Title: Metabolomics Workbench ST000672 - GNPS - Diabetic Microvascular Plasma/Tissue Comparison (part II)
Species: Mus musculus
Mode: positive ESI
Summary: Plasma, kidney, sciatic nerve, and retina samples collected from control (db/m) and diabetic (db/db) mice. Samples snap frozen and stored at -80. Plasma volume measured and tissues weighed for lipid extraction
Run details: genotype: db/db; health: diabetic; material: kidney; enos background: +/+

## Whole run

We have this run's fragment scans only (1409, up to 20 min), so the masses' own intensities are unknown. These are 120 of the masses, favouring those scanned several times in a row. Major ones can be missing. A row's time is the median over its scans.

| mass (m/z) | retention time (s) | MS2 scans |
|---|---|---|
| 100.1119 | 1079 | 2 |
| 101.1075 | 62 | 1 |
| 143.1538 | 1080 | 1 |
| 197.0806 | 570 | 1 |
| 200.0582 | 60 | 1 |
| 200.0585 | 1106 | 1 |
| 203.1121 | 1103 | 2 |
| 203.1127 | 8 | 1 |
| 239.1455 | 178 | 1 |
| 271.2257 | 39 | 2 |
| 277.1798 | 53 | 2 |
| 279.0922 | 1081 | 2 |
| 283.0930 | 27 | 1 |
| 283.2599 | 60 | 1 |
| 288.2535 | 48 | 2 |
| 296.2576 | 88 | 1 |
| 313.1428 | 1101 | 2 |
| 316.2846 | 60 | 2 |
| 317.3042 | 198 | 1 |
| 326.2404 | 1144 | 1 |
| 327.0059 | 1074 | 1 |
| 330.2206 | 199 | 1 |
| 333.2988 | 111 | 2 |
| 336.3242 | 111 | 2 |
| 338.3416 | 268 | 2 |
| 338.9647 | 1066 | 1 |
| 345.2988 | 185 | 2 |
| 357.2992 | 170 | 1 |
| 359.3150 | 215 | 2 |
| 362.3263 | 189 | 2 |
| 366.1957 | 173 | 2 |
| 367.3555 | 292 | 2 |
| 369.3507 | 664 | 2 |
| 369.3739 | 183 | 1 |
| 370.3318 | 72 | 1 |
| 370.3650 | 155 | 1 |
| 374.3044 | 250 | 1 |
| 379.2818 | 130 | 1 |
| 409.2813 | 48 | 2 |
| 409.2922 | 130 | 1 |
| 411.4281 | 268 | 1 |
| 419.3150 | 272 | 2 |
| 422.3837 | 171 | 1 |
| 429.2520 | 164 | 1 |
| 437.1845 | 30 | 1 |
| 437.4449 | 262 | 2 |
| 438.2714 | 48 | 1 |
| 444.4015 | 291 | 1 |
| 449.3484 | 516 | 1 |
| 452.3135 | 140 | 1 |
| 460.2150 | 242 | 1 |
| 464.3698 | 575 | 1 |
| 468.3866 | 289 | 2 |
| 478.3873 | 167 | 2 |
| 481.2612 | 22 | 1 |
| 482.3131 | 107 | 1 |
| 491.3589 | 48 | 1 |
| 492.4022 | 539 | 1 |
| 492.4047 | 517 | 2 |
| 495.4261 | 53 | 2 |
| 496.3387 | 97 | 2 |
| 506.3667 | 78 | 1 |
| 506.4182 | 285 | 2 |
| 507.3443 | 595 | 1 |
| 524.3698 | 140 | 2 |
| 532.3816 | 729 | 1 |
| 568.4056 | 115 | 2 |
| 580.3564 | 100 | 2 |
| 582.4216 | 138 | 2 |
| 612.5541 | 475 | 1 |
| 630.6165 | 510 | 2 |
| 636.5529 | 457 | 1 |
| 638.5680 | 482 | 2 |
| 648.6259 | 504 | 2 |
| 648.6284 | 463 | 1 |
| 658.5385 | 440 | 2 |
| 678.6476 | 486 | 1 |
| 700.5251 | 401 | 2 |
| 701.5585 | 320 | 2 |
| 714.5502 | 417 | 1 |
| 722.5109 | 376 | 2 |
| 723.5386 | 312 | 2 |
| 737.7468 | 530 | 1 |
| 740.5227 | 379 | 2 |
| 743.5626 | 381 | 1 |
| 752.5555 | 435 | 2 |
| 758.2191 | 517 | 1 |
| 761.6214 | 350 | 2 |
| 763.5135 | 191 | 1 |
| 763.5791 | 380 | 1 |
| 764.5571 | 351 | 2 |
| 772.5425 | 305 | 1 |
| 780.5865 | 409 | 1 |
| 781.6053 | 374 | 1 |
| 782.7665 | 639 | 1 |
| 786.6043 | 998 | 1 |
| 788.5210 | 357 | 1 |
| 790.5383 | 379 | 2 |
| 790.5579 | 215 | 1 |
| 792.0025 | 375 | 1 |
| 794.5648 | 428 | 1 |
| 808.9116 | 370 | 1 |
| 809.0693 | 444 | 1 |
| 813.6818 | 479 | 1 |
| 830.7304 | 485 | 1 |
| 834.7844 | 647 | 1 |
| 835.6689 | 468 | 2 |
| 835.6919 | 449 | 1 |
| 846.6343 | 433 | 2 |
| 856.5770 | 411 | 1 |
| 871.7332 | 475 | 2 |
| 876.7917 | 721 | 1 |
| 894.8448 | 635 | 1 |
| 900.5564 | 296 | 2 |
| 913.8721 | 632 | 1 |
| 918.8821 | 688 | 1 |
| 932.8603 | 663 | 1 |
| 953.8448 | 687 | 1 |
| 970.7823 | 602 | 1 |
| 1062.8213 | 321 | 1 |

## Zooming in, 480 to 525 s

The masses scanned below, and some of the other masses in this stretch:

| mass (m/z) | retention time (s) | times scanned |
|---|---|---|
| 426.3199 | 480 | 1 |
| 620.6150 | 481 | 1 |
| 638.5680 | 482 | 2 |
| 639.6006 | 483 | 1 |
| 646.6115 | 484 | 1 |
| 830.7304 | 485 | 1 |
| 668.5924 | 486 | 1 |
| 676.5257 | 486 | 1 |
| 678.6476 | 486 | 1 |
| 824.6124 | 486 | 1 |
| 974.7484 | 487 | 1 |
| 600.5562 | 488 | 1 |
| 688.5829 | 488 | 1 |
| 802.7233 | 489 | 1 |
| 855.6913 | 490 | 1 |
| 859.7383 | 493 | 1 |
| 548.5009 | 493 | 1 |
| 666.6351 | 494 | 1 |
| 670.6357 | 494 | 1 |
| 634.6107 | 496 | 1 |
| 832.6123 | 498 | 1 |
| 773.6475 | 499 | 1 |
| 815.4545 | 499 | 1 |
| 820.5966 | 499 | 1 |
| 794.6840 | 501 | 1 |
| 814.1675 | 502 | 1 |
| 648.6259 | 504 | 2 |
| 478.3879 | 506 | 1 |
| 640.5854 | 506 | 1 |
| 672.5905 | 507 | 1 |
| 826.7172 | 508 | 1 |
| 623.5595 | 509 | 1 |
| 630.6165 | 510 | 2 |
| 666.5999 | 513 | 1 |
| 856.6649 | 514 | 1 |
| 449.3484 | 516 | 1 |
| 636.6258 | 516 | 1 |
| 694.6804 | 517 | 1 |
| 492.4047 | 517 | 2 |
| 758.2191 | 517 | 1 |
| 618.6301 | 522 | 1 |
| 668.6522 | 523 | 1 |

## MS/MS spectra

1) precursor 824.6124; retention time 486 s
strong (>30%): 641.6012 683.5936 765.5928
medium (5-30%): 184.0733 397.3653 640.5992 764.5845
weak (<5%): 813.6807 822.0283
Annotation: Ion formula C47H87NO8P+; adduct and structure open. Likely class: Glycerophospholipids.
Assigned peaks:
- 184.0733 C5H15NO4P+
- 397.3653 C25H49O3+
- 641.6012 C40H82O3P+
- 683.5936 C45H79O4+

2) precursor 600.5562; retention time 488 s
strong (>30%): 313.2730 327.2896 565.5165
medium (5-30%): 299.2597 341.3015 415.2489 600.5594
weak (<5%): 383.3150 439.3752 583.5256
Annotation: Level 3: DG 16:0_17:0 | C36H70O5 | [M+NH4]+.
Assigned peaks:
- 299.2597 C18H35O3+
- 313.2730 C19H37O3+
- 327.2896 C20H39O3+
- 565.5165 C36H69O4+
- 583.5256 C36H71O5+
- 600.5594 C36H74NO5+ precursor

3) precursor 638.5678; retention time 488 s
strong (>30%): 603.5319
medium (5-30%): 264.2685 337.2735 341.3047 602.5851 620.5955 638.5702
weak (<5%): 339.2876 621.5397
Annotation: diacylglycerol; DG 18:0_18:2; C39H72O5; [M+NH4]+.
Assigned peaks:
- 264.2685 C18H34N+
- 337.2735 C21H37O3+
- 341.3047 C21H41O3+
- 603.5319 C39H71O4+
- 638.5702 C39H76NO5+ precursor

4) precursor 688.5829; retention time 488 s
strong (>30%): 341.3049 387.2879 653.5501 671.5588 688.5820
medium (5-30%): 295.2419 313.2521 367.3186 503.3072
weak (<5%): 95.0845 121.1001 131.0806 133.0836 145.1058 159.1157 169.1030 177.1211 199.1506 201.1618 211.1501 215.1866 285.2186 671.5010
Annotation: diacylglycerol; DG 18:0_22:5; C43H74O5; [M+NH4]+.
Assigned peaks:
- 295.2419 C22H31+
- 313.2521 C22H33O+
- 341.3049 C21H41O3+
- 367.3186 C23H43O3+
- 387.2879 C25H39O3+
- 653.5501 C43H73O4+
- 671.5588 C43H75O5+
- 688.5820 C43H78NO5+ precursor

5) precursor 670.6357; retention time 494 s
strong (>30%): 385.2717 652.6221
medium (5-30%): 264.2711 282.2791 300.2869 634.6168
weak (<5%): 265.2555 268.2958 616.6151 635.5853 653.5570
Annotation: Likely formula C41H83NO5 ([M+H]+, ion C41H84NO5+). Likely class: Sphingolipids.
Assigned peaks:
- 282.2791 C18H36NO+
- 634.6168 C41H80NO3+
- 652.6221 C41H82NO4+

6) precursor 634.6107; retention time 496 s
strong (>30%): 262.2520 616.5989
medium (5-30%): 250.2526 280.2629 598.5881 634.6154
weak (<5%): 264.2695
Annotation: Ion formula C41H80NO3+; adduct and structure open.
Assigned peaks:
- 250.2526 C17H32N+
- 262.2520 C18H32N+
- 280.2629 C18H34NO+
- 598.5881 C41H76NO+
- 616.5989 C41H78NO2+
- 634.6154 C41H80NO3+ precursor

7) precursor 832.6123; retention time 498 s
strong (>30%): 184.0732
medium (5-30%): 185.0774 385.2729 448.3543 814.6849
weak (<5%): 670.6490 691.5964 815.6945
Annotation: Ion formula C49H87NO7P+; adduct and structure open. Likely class: Glycerophospholipids.
Assigned peaks:
- 184.0732 C5H15NO4P+

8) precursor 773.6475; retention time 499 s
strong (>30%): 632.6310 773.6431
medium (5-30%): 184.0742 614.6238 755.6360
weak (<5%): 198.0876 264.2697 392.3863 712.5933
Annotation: Losses from the precursor: H2O to 755.6360, C2H8NO4P to 632.6310. No formula scored well. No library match.

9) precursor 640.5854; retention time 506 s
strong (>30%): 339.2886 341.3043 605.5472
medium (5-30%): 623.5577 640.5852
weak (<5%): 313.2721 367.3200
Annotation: DG 18:0_18:1, C39H74O5, [M+NH4]+; diacylglycerol by its class-specific fragments. Chain lengths come from the fragments; sn-positions and double-bond positions are open.
Assigned peaks:
- 339.2886 C21H39O3+
- 341.3043 C21H41O3+
- 605.5472 C39H73O4+
- 623.5577 C39H75O5+
- 640.5852 C39H78NO5+ precursor

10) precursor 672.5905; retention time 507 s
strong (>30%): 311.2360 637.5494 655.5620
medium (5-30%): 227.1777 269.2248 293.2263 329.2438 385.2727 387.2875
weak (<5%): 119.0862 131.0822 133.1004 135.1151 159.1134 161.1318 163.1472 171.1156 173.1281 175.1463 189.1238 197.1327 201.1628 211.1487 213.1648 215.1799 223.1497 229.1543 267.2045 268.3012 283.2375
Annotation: Best ion formula, uncertain: C43H78NO4+.
Assigned peaks:
- 215.1799 C16H23+
- 269.2248 C20H29+
- 293.2263 C22H29+
- 311.2360 C22H31O+
- 387.2875 C25H39O3+
- 655.5620 C43H75O4+

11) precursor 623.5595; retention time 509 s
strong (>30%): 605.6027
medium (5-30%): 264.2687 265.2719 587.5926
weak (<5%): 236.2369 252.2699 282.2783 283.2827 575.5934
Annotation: Elutes with scan 9, and together they fit one molecule, C39H74O5, as [M+NH4]+ there and [M+H]+ here. The ion is then C39H75O5+.

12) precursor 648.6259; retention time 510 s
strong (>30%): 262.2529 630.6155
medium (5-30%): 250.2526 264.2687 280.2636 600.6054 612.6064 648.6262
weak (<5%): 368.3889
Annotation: Likely formula C42H81NO3 ([M+H]+, ion C42H82NO3+). Likely class: Sphingolipids.
Assigned peaks:
- 250.2526 C17H32N+
- 262.2529 C18H32N+
- 264.2687 C18H34N+
- 280.2636 C18H34NO+
- 600.6054 C41H78NO+
- 612.6064 C42H78NO+
- 630.6155 C42H80NO2+
- 648.6262 C42H82NO3+ precursor

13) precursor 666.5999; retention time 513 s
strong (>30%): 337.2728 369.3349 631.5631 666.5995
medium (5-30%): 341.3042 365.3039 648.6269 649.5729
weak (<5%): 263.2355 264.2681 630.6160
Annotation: diacylglycerol; DG 18:2_20:0; C41H76O5; [M+NH4]+.
Assigned peaks:
- 264.2681 C18H34N+
- 337.2728 C21H37O3+
- 341.3042 C21H41O3+
- 365.3039 C23H41O3+
- 369.3349 C23H45O3+
- 631.5631 C41H75O4+
- 649.5729 C41H77O5+
- 666.5995 C41H80NO5+ precursor

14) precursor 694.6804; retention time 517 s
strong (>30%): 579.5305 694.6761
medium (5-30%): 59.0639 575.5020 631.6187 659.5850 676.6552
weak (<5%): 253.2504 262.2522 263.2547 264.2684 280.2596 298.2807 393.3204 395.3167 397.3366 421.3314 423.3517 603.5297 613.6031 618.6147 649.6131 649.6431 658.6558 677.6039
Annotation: Likely inorganic or metal-containing ion.

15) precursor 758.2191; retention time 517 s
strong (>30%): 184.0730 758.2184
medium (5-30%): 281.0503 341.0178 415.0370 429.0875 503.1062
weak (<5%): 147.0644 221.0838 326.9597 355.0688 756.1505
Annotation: Likely siloxane background ion.

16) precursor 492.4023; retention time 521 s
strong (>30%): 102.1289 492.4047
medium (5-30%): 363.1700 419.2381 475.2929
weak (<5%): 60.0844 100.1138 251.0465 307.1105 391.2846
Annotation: Best ion formula, uncertain: C30H54NO4+. This spectrum alone may not be enough to confirm it.

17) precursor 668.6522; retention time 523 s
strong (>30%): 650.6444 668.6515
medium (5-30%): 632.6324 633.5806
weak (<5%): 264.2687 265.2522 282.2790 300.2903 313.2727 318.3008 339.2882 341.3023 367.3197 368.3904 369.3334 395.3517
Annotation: A weak lead: Cer 42:0;O3, C42H85NO4, [M+H]+.
Assigned peaks:
- 264.2687 C18H34N+
- 282.2790 C18H36NO+
- 300.2903 C18H38NO2+
- 318.3008 C18H40NO3+
- 632.6324 C42H82NO2+
- 650.6444 C42H84NO3+
- 668.6515 C42H86NO4+ precursor

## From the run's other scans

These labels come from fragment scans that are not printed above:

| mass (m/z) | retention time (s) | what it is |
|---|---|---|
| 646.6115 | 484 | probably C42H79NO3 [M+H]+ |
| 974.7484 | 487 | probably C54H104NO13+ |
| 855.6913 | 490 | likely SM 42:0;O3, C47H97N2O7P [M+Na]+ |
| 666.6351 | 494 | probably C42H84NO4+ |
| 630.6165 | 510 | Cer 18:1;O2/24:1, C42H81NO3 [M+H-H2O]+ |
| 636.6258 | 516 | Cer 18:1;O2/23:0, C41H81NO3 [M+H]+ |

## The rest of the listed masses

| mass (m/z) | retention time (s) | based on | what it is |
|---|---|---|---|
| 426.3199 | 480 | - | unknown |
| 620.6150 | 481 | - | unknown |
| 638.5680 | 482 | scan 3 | DG 18:0_18:2, C39H72O5 [M+NH4]+ |
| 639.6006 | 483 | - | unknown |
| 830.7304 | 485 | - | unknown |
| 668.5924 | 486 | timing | probably [M+Na]+ of the molecule that gives 646.6115 (C42H79NO3) |
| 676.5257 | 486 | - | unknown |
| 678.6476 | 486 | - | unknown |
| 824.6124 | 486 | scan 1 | C47H87NO8P+ |
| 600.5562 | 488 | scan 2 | DG 16:0_17:0, C36H70O5 [M+NH4]+ |
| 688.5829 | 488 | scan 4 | DG 18:0_22:5, C43H74O5 [M+NH4]+ |
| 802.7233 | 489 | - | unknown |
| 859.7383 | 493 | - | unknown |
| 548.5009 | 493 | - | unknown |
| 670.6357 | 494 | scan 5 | probably C41H83NO5 [M+H]+ |
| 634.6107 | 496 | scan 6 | C41H80NO3+ |
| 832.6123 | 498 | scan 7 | C49H87NO7P+ |
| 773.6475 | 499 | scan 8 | unknown |
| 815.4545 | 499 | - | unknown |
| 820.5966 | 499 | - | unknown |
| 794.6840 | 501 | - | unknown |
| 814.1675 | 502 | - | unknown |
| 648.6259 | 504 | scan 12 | probably C42H81NO3 [M+H]+ |
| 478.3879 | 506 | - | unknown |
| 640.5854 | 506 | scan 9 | DG 18:0_18:1, C39H74O5 [M+NH4]+ |
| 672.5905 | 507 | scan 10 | tentatively C43H78NO4+ |
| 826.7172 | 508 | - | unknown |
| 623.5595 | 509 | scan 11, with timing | probably [M+H]+ of the molecule that gives 640.5854 (DG 18:0_18:1) |
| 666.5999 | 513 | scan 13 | DG 18:2_20:0, C41H76O5 [M+NH4]+ |
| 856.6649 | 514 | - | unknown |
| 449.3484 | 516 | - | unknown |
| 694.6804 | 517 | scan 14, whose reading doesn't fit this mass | unknown |
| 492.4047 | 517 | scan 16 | tentatively C30H54NO4+ |
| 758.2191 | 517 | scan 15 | probably a siloxane background ion |
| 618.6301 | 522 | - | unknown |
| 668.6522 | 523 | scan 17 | tentatively Cer 42:0;O3, C42H85NO4 [M+H]+ |

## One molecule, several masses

- At 484 s, 2 masses probably come from one molecule, C42H79NO3: 646.6115 [M+H]+ and 668.5924 [M+Na]+.
- At 506 s, 2 masses probably come from one molecule, DG 18:0_18:1 (C39H74O5): 640.5854 [M+NH4]+ and 623.5595 [M+H]+.